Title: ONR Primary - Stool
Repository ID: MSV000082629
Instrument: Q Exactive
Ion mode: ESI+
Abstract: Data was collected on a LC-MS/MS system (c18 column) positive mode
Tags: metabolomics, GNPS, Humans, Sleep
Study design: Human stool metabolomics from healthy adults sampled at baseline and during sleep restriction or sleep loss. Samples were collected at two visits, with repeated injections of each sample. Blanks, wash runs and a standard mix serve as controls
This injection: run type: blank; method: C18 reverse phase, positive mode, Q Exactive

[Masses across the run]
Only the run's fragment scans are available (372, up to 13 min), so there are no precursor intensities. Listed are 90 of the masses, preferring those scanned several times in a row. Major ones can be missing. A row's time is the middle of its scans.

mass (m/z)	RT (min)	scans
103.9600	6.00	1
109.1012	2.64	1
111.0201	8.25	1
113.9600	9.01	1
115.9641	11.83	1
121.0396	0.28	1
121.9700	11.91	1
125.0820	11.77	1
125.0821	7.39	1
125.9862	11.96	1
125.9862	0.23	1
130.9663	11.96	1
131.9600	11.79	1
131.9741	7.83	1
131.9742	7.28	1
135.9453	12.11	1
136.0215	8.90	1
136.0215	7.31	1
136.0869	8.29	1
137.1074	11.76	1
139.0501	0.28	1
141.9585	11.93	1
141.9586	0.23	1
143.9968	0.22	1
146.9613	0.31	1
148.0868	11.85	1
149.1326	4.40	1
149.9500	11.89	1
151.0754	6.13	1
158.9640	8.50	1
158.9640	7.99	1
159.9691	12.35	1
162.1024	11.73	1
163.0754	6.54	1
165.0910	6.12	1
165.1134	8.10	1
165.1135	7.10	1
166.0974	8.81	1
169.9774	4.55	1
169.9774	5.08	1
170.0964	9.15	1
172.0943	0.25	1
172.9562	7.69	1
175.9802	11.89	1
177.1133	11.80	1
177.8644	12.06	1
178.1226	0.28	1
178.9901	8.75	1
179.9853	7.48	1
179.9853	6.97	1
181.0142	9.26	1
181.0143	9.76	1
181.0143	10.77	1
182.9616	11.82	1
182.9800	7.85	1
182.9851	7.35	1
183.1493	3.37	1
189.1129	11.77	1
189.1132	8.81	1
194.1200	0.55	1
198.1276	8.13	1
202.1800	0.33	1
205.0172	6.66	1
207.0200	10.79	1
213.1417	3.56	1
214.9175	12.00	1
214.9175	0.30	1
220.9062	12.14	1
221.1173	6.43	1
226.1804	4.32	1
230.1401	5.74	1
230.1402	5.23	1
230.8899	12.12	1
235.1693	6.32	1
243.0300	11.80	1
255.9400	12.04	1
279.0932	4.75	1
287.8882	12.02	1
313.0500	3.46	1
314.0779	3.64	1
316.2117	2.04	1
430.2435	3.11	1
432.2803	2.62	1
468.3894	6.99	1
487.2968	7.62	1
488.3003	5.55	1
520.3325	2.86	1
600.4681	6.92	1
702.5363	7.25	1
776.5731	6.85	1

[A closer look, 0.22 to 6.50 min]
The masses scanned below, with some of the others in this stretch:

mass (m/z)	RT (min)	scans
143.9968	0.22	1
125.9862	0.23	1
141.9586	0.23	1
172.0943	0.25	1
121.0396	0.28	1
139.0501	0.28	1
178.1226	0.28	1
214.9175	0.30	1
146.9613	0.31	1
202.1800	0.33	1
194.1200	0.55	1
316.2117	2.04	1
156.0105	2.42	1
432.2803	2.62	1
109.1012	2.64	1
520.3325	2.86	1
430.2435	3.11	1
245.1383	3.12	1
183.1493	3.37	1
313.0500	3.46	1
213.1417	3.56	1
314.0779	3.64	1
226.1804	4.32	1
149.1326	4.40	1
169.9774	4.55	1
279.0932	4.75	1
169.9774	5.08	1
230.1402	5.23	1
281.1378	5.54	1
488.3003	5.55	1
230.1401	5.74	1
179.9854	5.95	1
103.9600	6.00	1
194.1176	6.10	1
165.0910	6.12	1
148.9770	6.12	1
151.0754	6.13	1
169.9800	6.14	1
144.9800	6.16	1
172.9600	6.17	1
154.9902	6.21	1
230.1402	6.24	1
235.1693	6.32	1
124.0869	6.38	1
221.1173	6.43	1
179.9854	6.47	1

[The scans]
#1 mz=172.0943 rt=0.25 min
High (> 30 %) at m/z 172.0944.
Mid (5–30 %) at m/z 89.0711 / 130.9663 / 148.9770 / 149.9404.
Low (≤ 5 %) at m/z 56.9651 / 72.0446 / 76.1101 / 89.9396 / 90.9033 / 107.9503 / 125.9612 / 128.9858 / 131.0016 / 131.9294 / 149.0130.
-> Tentative composition C6H15NNaO3+. Another ion of the same compound would help confirm this.

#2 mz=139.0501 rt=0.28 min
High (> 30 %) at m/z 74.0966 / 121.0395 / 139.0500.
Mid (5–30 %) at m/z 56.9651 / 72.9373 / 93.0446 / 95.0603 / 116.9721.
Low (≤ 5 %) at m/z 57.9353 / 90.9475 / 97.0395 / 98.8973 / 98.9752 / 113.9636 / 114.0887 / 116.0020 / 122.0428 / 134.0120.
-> Tentatively Urocanic acid, O=C(O)C=Cc1cnc[nH]1 (C6H6N2O2, [M+H]+). This scan alone may not settle the call. Estimated probability 0.63.
Candidates for C6H6N2O2 [M+H]+, with the chance of each: Urocanic acid, O=C(O)C=Cc1cnc[nH]1: 63%; none of these: 37%
Peaks: 93.0446 C5H5N2+; 95.0603 C5H7N2+; 121.0395 C6H5N2O+; 139.0500 C6H7N2O2+ (precursor)

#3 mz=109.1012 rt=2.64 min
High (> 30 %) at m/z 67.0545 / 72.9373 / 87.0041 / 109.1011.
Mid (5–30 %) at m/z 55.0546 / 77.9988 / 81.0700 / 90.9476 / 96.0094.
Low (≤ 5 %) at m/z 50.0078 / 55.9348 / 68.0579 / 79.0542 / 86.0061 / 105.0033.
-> Composition C8H13+; not identified further. This scan alone may not settle the call.

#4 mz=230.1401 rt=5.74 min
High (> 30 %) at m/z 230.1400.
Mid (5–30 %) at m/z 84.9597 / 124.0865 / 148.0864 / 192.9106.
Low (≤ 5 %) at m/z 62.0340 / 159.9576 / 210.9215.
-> Tentative composition C12H16N5+. This scan alone may not settle the call.

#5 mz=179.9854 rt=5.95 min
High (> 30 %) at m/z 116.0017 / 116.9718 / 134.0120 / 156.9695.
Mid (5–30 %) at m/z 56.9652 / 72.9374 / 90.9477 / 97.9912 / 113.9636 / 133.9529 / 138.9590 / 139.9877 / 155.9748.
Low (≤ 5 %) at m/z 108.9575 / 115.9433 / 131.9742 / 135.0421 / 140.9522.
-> Reads as iron adduct ion (FeC5H6N3O+). Estimated probability 0.94.

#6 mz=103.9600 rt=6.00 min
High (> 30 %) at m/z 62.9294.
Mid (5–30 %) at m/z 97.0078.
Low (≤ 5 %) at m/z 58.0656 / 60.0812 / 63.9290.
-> Likely inorganic or metal-containing ion. Estimated probability 0.80.

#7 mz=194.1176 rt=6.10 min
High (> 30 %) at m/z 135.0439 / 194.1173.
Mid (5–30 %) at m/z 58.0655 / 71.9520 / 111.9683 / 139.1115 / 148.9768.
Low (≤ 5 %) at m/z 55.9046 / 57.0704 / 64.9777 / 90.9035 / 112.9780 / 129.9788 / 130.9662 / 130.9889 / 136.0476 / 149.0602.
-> Ion C11H16NO2+, likely [M]+ of C11H16NO2; structure open. Estimated probability 0.78.
Candidates for C11H16NO2 [M]+, with the chance of each: (4-carboxyphenyl)methyl-trimethylazanium, C[N+](C)(C)Cc1ccc(C(=O)O)cc1: 48%; (3-carboxyphenyl)methyl-trimethylazanium, C[N+](C)(C)Cc1cccc(C(=O)O)c1: 3%; none of these: 49%
Peaks: 58.0655 C3H8N+; 135.0439 C8H7O2+; 139.1115 C9H15O+; 194.1173 C11H16NO2+ (precursor)

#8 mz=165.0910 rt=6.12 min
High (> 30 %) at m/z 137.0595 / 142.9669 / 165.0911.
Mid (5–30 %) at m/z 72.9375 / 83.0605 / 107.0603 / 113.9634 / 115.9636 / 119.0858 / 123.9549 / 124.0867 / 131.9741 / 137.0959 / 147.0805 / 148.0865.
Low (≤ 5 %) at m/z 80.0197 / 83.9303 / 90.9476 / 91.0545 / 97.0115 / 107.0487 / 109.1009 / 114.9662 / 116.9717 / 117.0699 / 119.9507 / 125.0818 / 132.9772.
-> Ion C10H13O2+, likely [M+H]+ of C10H12O2; structure open. Some main peaks are unassigned, so the spectrum may be mixed.

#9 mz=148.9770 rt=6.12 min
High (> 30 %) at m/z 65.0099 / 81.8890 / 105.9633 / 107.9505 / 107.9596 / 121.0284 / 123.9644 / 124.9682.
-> Likely inorganic or metal-containing ion. Estimated probability 0.80.

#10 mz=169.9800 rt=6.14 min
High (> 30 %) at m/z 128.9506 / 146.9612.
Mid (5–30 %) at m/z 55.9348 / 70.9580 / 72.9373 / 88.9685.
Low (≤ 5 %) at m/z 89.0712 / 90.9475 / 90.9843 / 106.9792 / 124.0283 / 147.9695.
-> Likely inorganic or metal-containing ion. Estimated probability 0.80.

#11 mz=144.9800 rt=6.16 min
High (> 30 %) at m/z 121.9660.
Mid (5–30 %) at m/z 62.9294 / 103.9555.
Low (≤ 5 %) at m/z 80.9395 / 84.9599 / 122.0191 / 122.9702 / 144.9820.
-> Likely inorganic or metal-containing ion. This scan alone may not settle the call. Estimated probability 0.78.

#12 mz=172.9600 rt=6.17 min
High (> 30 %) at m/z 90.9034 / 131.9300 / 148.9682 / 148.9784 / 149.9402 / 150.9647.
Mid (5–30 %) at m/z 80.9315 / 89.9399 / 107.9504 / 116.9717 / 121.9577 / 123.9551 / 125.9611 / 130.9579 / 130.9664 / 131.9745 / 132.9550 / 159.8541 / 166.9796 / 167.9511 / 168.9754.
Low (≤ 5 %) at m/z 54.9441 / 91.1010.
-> Likely inorganic or metal-containing ion. Estimated probability 0.80.

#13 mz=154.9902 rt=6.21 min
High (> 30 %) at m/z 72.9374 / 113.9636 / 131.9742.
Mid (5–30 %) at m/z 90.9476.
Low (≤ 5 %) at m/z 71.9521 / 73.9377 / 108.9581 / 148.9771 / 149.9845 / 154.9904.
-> Likely inorganic or metal-containing ion. Estimated probability 0.80.

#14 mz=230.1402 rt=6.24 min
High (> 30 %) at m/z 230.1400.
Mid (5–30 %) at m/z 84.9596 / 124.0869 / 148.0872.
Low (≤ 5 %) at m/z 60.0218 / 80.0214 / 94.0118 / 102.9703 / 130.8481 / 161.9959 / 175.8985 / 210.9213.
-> Tentative composition C12H16N5+. This scan alone may not settle the call.

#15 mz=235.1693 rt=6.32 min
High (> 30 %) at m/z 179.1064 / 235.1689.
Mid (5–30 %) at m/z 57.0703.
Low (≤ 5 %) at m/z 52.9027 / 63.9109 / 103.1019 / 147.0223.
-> Tentatively 3,5-Ditert-butyl-4-hydroxybenzaldehyde, CC(C)(C)c1cc(C=O)cc(C(C)(C)C)c1O (C15H22O2, [M+H]+). Estimated probability 0.52.
Candidates for C15H22O2 [M+H]+, with the chance of each: 3,5-Ditert-butyl-4-hydroxybenzaldehyde, CC(C)(C)c1cc(C=O)cc(C(C)(C)C)c1O: 52%; 3,5-Di-tert-butylsalicylaldehyde, CC(C)(C)c1cc(C=O)c(O)c(C(C)(C)C)c1: 5%; none of these: 43%
Peaks: 57.0703 C4H9+; 179.1064 C11H15O2+; 235.1689 C15H23O2+ (precursor)

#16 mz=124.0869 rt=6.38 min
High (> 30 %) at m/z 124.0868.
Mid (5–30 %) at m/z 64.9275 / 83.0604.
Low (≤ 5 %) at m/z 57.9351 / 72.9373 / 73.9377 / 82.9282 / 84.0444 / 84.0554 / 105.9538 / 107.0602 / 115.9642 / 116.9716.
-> Tentative composition C6H10N3+.

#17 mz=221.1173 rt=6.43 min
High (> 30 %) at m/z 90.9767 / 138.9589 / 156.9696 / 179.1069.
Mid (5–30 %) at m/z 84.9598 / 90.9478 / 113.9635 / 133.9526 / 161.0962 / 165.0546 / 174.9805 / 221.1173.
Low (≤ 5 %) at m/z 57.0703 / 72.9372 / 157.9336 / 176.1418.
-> Ion C13H17O3+, likely [M+H]+ of C13H16O3; structure open. Some main peaks are unassigned, so the spectrum may be mixed.

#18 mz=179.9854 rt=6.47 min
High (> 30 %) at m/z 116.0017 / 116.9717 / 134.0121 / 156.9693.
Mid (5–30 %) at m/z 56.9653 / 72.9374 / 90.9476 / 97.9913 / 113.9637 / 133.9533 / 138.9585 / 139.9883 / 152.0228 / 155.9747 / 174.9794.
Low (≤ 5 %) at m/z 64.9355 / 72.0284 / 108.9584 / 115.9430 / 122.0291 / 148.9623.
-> Reads as iron adduct ion (FeC5H6N3O+). Estimated probability 0.94.

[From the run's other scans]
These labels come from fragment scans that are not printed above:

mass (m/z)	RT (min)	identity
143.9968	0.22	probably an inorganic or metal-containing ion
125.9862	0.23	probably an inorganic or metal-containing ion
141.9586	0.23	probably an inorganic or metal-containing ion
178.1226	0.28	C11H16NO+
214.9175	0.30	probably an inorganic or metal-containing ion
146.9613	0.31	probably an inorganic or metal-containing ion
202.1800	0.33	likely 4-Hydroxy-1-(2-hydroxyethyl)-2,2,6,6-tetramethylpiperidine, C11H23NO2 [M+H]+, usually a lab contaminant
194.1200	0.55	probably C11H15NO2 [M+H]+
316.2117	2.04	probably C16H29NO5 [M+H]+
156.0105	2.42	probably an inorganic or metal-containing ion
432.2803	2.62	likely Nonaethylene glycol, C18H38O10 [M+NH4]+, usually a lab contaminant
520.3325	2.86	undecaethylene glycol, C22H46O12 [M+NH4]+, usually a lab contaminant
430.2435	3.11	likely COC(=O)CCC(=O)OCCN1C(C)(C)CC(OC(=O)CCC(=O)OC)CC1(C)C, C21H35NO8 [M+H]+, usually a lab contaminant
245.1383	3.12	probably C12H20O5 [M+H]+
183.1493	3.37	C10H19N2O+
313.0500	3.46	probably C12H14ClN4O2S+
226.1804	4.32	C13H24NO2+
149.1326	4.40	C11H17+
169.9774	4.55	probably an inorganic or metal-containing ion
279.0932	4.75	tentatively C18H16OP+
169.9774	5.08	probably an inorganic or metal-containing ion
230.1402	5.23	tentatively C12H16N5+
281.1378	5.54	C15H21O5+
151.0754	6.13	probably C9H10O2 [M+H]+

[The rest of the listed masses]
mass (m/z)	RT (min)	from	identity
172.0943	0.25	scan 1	tentatively C6H15NNaO3+
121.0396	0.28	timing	probably [M+H-H2O]+ of the molecule that gives 139.0501 (tentatively Urocanic acid)
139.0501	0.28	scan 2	tentatively Urocanic acid, C6H6N2O2 [M+H]+
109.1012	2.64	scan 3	probably C8H13+
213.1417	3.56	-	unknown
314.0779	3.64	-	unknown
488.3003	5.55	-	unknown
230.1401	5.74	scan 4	tentatively C12H16N5+
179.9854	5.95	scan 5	probably an iron adduct ion
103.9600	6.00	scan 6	probably an inorganic or metal-containing ion
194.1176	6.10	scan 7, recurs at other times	probably C11H16NO2 [M]+ (perhaps background, or a peak's tail)
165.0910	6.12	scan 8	probably C10H12O2 [M+H]+ (the spectrum may be mixed)
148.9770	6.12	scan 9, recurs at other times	probably an inorganic or metal-containing ion (perhaps background, or a peak's tail)
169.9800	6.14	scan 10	probably an inorganic or metal-containing ion
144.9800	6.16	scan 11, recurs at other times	probably an inorganic or metal-containing ion (perhaps background, or a peak's tail)
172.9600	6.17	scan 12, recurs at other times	probably an inorganic or metal-containing ion (perhaps background, or a peak's tail)
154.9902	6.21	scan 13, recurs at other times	probably an inorganic or metal-containing ion (perhaps background, or a peak's tail)
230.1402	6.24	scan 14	tentatively C12H16N5+
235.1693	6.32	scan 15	tentatively 3,5-Ditert-butyl-4-hydroxybenzaldehyde, C15H22O2 [M+H]+, usually a lab contaminant
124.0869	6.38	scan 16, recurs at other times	tentatively C6H10N3+ (perhaps background, or a peak's tail)
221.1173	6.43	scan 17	probably C13H16O3 [M+H]+ (the spectrum may be mixed)
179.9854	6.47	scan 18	probably an iron adduct ion

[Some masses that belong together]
- At 0.28 min, 2 masses probably come from one molecule, tentatively Urocanic acid (C6H6N2O2): 139.0501 [M+H]+ and 121.0396 [M+H-H2O]+.